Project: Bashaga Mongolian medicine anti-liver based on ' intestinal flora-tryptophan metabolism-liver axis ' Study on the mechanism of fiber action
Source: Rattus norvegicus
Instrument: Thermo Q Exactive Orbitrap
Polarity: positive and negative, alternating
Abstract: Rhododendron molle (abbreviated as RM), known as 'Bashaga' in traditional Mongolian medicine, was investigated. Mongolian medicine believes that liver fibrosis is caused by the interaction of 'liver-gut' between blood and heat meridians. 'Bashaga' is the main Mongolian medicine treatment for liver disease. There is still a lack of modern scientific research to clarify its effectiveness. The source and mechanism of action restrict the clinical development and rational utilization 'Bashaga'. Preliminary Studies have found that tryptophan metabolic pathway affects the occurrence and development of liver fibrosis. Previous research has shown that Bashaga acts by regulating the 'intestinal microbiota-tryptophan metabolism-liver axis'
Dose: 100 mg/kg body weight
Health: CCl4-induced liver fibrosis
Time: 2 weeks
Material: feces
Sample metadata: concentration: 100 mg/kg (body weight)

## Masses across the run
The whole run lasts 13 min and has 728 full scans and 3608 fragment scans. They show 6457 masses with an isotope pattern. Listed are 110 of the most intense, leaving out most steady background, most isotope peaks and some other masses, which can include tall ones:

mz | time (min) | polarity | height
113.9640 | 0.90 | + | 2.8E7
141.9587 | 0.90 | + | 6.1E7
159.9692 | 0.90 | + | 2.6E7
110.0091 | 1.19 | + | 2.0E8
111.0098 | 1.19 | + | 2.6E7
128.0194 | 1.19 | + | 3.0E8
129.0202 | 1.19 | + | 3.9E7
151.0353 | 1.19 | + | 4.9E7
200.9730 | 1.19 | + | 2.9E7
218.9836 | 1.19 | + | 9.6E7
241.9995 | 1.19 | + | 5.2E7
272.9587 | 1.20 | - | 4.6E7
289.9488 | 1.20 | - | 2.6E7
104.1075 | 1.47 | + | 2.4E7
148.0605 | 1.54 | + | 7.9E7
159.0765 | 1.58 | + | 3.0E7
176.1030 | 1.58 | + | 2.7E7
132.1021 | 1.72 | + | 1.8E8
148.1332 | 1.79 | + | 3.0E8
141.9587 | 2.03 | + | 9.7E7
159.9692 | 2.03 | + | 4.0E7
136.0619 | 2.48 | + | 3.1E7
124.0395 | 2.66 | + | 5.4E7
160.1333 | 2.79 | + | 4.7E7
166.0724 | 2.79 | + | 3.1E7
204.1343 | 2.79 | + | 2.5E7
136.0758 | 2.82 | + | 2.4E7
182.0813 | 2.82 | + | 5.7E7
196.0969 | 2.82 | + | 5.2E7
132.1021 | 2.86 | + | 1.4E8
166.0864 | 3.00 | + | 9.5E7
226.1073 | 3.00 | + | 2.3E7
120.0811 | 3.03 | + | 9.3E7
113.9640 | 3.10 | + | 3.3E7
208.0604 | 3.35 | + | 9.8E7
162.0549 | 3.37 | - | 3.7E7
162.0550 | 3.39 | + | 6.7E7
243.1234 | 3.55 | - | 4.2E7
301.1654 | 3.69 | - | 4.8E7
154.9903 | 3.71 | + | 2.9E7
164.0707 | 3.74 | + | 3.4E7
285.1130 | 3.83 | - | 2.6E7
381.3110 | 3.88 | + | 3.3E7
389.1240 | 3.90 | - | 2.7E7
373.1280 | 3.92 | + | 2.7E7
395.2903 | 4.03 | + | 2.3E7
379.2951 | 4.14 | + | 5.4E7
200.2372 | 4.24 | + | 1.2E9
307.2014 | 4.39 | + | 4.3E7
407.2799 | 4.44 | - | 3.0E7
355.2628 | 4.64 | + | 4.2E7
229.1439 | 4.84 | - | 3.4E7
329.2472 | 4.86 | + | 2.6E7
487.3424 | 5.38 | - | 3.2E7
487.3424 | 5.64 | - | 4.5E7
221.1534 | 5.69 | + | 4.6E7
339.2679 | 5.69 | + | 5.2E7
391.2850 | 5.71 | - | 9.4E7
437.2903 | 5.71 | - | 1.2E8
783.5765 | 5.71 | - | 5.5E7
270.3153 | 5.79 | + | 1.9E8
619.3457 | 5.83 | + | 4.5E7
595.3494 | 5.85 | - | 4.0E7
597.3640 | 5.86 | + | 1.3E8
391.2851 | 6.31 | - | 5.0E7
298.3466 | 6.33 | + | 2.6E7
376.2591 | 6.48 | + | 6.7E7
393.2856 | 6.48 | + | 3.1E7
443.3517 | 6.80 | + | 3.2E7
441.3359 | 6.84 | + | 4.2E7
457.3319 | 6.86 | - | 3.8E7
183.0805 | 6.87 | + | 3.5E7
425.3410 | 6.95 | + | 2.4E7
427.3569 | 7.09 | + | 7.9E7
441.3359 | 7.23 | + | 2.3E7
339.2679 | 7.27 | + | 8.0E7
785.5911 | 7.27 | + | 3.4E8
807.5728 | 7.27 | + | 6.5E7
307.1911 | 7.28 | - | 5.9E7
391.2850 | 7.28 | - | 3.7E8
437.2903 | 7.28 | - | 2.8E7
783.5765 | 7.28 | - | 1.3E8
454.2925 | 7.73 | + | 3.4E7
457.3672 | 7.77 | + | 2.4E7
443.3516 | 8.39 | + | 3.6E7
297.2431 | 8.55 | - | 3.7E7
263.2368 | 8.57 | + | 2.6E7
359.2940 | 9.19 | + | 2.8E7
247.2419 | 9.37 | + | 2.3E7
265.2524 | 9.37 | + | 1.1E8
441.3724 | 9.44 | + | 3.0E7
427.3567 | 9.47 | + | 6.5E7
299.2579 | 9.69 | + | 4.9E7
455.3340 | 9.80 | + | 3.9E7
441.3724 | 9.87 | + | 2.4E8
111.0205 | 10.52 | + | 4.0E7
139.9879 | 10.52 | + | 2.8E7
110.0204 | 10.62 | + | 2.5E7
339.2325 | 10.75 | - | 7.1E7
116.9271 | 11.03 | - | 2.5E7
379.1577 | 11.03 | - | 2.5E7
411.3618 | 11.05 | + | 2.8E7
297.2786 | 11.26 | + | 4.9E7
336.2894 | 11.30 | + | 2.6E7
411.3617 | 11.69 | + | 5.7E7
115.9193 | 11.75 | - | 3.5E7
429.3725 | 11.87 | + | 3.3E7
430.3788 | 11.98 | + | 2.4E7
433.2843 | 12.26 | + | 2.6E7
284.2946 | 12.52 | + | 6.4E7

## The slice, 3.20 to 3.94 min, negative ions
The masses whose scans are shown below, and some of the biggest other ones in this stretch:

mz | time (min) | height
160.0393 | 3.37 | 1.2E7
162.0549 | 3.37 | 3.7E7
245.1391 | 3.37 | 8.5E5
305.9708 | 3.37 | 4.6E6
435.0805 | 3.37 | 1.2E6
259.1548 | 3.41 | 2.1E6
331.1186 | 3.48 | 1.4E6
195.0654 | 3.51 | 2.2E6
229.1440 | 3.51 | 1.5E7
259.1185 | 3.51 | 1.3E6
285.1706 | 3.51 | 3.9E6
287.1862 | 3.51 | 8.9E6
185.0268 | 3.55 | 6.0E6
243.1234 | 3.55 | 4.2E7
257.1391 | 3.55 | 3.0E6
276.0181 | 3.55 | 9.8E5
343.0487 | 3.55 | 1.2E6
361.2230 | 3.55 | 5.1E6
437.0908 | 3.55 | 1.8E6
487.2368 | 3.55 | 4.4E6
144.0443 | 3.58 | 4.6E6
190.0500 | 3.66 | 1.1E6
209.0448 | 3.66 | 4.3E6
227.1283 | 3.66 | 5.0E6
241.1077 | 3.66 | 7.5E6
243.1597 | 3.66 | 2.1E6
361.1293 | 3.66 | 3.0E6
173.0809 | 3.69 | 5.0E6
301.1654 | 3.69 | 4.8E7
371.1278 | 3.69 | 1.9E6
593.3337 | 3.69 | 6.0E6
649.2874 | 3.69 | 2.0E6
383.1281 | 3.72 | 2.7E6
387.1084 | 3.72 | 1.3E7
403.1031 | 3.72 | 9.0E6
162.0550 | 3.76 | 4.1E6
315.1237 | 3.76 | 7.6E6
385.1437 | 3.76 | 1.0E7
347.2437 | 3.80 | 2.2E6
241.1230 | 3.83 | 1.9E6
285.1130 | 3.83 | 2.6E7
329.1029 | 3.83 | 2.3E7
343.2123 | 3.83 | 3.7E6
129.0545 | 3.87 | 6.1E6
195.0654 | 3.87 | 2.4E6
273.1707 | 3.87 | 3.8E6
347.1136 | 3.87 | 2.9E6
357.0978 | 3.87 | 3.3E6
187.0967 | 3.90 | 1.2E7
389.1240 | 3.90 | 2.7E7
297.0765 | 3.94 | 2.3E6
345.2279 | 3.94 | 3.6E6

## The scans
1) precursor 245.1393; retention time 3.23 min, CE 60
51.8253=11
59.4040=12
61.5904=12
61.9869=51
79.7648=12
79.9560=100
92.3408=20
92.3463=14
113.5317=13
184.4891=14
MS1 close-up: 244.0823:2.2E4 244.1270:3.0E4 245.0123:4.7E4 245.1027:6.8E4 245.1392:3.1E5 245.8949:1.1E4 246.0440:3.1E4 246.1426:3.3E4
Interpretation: Best ion formula, uncertain: C12H21O5-. A better scan would help confirm this. Much of the strong signal is not assigned to this ion.

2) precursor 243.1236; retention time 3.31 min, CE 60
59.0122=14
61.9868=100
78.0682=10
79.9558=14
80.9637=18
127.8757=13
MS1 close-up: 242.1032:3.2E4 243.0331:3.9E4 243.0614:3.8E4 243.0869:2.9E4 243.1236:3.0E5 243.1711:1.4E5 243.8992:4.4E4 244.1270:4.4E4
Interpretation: Reads as inorganic or metal-containing ion.

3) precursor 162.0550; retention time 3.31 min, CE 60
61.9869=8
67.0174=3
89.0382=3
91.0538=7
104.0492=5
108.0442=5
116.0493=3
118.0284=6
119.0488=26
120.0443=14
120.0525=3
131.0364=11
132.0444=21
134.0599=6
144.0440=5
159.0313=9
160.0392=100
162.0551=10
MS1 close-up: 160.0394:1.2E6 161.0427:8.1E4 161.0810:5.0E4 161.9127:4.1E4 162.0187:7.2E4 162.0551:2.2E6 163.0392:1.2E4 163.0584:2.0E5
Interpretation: Precursor loses CH2O to 132.0444, C2H2O to 120.0443, HNCO to 119.0488. Formula: undetermined. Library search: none.

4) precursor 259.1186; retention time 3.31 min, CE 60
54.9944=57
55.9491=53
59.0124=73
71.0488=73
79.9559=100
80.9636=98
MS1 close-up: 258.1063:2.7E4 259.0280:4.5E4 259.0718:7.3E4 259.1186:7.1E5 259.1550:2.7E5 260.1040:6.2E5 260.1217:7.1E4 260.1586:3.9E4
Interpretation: Best ion formula, uncertain: C12H19O6-. A better scan would help confirm this. Much of the strong signal is not assigned to this ion.

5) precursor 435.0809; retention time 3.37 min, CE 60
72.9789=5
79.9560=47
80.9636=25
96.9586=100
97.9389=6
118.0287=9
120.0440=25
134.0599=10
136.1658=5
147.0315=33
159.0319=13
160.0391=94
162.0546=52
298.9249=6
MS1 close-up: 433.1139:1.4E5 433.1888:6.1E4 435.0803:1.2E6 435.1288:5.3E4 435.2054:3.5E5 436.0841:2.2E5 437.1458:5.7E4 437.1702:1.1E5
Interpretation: Reads as inorganic or metal-containing ion. A better scan would help confirm this.

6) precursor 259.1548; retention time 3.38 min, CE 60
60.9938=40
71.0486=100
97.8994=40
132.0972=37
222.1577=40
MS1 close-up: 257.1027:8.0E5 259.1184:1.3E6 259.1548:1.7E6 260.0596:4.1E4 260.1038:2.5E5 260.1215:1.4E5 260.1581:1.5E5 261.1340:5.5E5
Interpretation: Best ion formula, uncertain: C13H23O5-. Much of the strong signal is not assigned to this ion.

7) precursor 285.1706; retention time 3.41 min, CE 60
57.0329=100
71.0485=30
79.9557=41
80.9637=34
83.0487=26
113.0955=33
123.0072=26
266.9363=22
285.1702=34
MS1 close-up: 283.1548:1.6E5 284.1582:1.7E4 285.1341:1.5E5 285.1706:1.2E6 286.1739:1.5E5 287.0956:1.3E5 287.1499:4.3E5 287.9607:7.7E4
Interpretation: Best ion formula, uncertain: C15H25O5-. A better scan would help confirm this. Much of the strong signal is not assigned to this ion.

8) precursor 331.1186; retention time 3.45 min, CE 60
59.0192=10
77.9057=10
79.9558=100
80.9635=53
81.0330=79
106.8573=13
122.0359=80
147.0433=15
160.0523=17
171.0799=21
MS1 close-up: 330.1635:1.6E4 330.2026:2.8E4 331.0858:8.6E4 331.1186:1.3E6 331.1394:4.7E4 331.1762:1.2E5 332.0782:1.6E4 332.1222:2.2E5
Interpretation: Best ion formula, uncertain: C18H19O6-. Another ion of the same compound would help confirm this. Much of the strong signal is not assigned to this ion.

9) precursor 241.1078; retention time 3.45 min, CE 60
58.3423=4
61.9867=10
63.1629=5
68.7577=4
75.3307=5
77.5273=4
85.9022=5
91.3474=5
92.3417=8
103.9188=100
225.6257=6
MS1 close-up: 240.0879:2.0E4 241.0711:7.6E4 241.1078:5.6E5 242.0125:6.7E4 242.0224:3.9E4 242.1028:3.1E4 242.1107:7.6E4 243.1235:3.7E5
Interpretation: Reads as inorganic or metal-containing ion.

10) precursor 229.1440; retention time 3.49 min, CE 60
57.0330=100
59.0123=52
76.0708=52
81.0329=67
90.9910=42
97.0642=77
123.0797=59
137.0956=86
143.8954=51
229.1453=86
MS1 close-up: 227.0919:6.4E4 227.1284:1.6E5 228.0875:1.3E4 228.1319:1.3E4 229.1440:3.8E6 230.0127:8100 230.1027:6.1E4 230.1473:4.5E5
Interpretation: Best ion formula, uncertain: C12H21O4-. Much of the strong signal is not assigned to this ion.

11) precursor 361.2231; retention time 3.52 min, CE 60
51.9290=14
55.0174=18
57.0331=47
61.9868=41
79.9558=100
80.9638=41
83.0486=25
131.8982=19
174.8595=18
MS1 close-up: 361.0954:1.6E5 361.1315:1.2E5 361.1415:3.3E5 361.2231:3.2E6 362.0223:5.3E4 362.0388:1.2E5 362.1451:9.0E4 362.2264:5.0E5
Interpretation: Best ion formula, uncertain: C18H33O7-. Another ion of the same compound would help confirm this. Much of the strong signal is not assigned to this ion.

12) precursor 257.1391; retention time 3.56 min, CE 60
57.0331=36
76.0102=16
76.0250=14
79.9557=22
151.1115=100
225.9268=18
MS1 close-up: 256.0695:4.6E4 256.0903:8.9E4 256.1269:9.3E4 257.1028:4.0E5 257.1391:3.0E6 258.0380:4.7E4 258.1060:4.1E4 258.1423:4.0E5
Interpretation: Best ion formula, uncertain: C13H21O5-. Much of the strong signal is not assigned to this ion.

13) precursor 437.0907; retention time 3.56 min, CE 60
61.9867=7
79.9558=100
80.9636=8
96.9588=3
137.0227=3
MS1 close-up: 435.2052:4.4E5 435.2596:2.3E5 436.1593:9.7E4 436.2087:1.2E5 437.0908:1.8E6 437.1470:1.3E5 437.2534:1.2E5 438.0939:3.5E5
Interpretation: Reads as inorganic or metal-containing ion.

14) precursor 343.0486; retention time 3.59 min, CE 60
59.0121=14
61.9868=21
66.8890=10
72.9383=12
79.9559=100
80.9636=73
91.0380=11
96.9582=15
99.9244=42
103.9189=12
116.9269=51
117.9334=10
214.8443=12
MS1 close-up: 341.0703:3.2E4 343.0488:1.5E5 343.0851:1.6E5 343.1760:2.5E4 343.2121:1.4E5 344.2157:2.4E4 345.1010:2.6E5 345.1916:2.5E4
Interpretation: Reads as inorganic or metal-containing ion. The spectrum may be mixed.

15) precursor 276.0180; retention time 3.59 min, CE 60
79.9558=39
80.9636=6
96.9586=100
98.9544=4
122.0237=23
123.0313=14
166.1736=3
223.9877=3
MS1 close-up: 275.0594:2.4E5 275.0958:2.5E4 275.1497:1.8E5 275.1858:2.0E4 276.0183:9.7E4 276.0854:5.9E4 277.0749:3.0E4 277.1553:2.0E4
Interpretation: Reads as inorganic or metal-containing ion.

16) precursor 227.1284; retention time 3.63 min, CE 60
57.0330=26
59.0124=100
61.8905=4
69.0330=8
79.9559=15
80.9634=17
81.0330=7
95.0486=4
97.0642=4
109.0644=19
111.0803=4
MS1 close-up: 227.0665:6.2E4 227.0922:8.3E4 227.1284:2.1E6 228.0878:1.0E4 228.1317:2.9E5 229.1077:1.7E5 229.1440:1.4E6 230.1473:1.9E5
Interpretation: Best ion formula, uncertain: C12H19O4-.

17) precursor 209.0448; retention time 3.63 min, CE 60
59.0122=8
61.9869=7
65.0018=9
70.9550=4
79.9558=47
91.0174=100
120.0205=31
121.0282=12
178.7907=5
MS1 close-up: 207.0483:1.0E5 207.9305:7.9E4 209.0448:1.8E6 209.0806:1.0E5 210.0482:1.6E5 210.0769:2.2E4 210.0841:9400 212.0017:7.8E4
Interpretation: C10H9O5-; most likely C10H10O5 as [M-H]-. No structure assigned. Much of the strong signal is not assigned to this ion.

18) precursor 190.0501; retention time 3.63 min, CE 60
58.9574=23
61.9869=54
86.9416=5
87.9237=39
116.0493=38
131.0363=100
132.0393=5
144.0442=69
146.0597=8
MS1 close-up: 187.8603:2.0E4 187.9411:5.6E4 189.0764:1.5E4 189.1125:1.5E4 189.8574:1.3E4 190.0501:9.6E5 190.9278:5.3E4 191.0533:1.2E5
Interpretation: Ion formula C10H8NO3-; adduct and structure open.

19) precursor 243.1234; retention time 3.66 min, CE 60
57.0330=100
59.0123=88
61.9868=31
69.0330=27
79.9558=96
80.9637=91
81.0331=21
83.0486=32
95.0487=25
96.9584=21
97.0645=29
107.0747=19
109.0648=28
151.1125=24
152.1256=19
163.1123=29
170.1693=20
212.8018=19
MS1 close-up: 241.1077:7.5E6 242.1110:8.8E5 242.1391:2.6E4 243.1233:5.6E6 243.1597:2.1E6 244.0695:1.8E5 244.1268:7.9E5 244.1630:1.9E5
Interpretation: Best ion formula, uncertain: C12H19O5-. A better scan would help confirm this. Much of the strong signal is not assigned to this ion.

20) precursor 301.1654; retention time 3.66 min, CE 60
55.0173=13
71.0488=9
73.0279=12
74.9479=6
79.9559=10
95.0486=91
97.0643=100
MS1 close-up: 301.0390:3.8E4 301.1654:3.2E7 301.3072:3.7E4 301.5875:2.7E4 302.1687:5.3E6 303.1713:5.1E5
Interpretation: C15H25O6-; most likely C15H26O6 as [M-H]-. No structure assigned. Much of the strong signal is not assigned to this ion.

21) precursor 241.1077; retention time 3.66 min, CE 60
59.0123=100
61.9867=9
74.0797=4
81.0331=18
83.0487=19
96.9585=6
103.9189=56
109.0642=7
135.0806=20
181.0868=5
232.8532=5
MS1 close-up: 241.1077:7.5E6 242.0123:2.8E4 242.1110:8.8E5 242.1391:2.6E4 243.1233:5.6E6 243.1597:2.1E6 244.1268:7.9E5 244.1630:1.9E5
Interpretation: Reads as inorganic or metal-containing ion. A better scan would help confirm this.

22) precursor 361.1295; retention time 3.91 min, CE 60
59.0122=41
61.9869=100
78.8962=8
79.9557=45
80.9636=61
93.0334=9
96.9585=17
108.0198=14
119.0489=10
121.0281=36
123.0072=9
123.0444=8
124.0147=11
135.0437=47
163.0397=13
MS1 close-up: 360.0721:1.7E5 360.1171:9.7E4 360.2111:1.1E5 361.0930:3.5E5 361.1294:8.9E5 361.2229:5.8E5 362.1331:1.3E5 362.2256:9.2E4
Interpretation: Best ion formula, uncertain: C19H21O7-. A better scan would help confirm this. Much of the strong signal is not assigned to this ion. The spectrum may be mixed.

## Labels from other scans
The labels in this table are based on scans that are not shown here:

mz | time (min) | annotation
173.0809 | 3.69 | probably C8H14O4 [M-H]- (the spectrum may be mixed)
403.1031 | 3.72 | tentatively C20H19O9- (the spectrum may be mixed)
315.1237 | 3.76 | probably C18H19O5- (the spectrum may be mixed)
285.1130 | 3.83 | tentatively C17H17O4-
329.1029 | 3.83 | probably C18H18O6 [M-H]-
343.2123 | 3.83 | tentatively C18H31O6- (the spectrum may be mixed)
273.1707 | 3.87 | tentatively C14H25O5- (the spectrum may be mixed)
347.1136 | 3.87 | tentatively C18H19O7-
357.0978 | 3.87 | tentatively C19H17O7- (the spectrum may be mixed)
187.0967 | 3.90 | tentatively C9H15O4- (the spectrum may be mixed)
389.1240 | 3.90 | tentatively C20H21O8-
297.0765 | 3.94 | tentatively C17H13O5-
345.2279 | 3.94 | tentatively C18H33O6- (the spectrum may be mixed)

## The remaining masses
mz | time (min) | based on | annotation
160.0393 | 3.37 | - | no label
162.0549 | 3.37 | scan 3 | no label
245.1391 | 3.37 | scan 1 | tentatively C12H21O5- (the spectrum may be mixed)
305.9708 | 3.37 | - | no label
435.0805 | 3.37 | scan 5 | probably an inorganic or metal-containing ion
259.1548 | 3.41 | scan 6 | tentatively C13H23O5- (the spectrum may be mixed)
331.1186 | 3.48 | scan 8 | tentatively C18H19O6- (the spectrum may be mixed)
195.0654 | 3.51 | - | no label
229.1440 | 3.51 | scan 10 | tentatively C12H21O4- (the spectrum may be mixed)
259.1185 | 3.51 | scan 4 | tentatively C12H19O6- (the spectrum may be mixed)
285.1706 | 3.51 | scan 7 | tentatively C15H25O5- (the spectrum may be mixed)
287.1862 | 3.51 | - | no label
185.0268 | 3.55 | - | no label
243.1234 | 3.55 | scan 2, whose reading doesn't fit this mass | no label
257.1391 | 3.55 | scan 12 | tentatively C13H21O5- (the spectrum may be mixed)
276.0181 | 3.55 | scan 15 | probably an inorganic or metal-containing ion
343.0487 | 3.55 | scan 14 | probably an inorganic or metal-containing ion
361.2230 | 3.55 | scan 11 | tentatively C18H33O7- (the spectrum may be mixed)
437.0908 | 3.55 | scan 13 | probably an inorganic or metal-containing ion
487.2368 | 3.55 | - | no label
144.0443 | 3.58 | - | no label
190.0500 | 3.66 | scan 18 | probably C10H8NO3-
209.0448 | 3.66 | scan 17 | probably C10H10O5 [M-H]- (the spectrum may be mixed)
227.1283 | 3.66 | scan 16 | tentatively C12H19O4-
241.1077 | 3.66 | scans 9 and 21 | probably an inorganic or metal-containing ion
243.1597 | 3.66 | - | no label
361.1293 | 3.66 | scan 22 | tentatively C19H21O7- (the spectrum may be mixed)
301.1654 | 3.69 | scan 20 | probably C15H26O6 [M-H]- (the spectrum may be mixed)
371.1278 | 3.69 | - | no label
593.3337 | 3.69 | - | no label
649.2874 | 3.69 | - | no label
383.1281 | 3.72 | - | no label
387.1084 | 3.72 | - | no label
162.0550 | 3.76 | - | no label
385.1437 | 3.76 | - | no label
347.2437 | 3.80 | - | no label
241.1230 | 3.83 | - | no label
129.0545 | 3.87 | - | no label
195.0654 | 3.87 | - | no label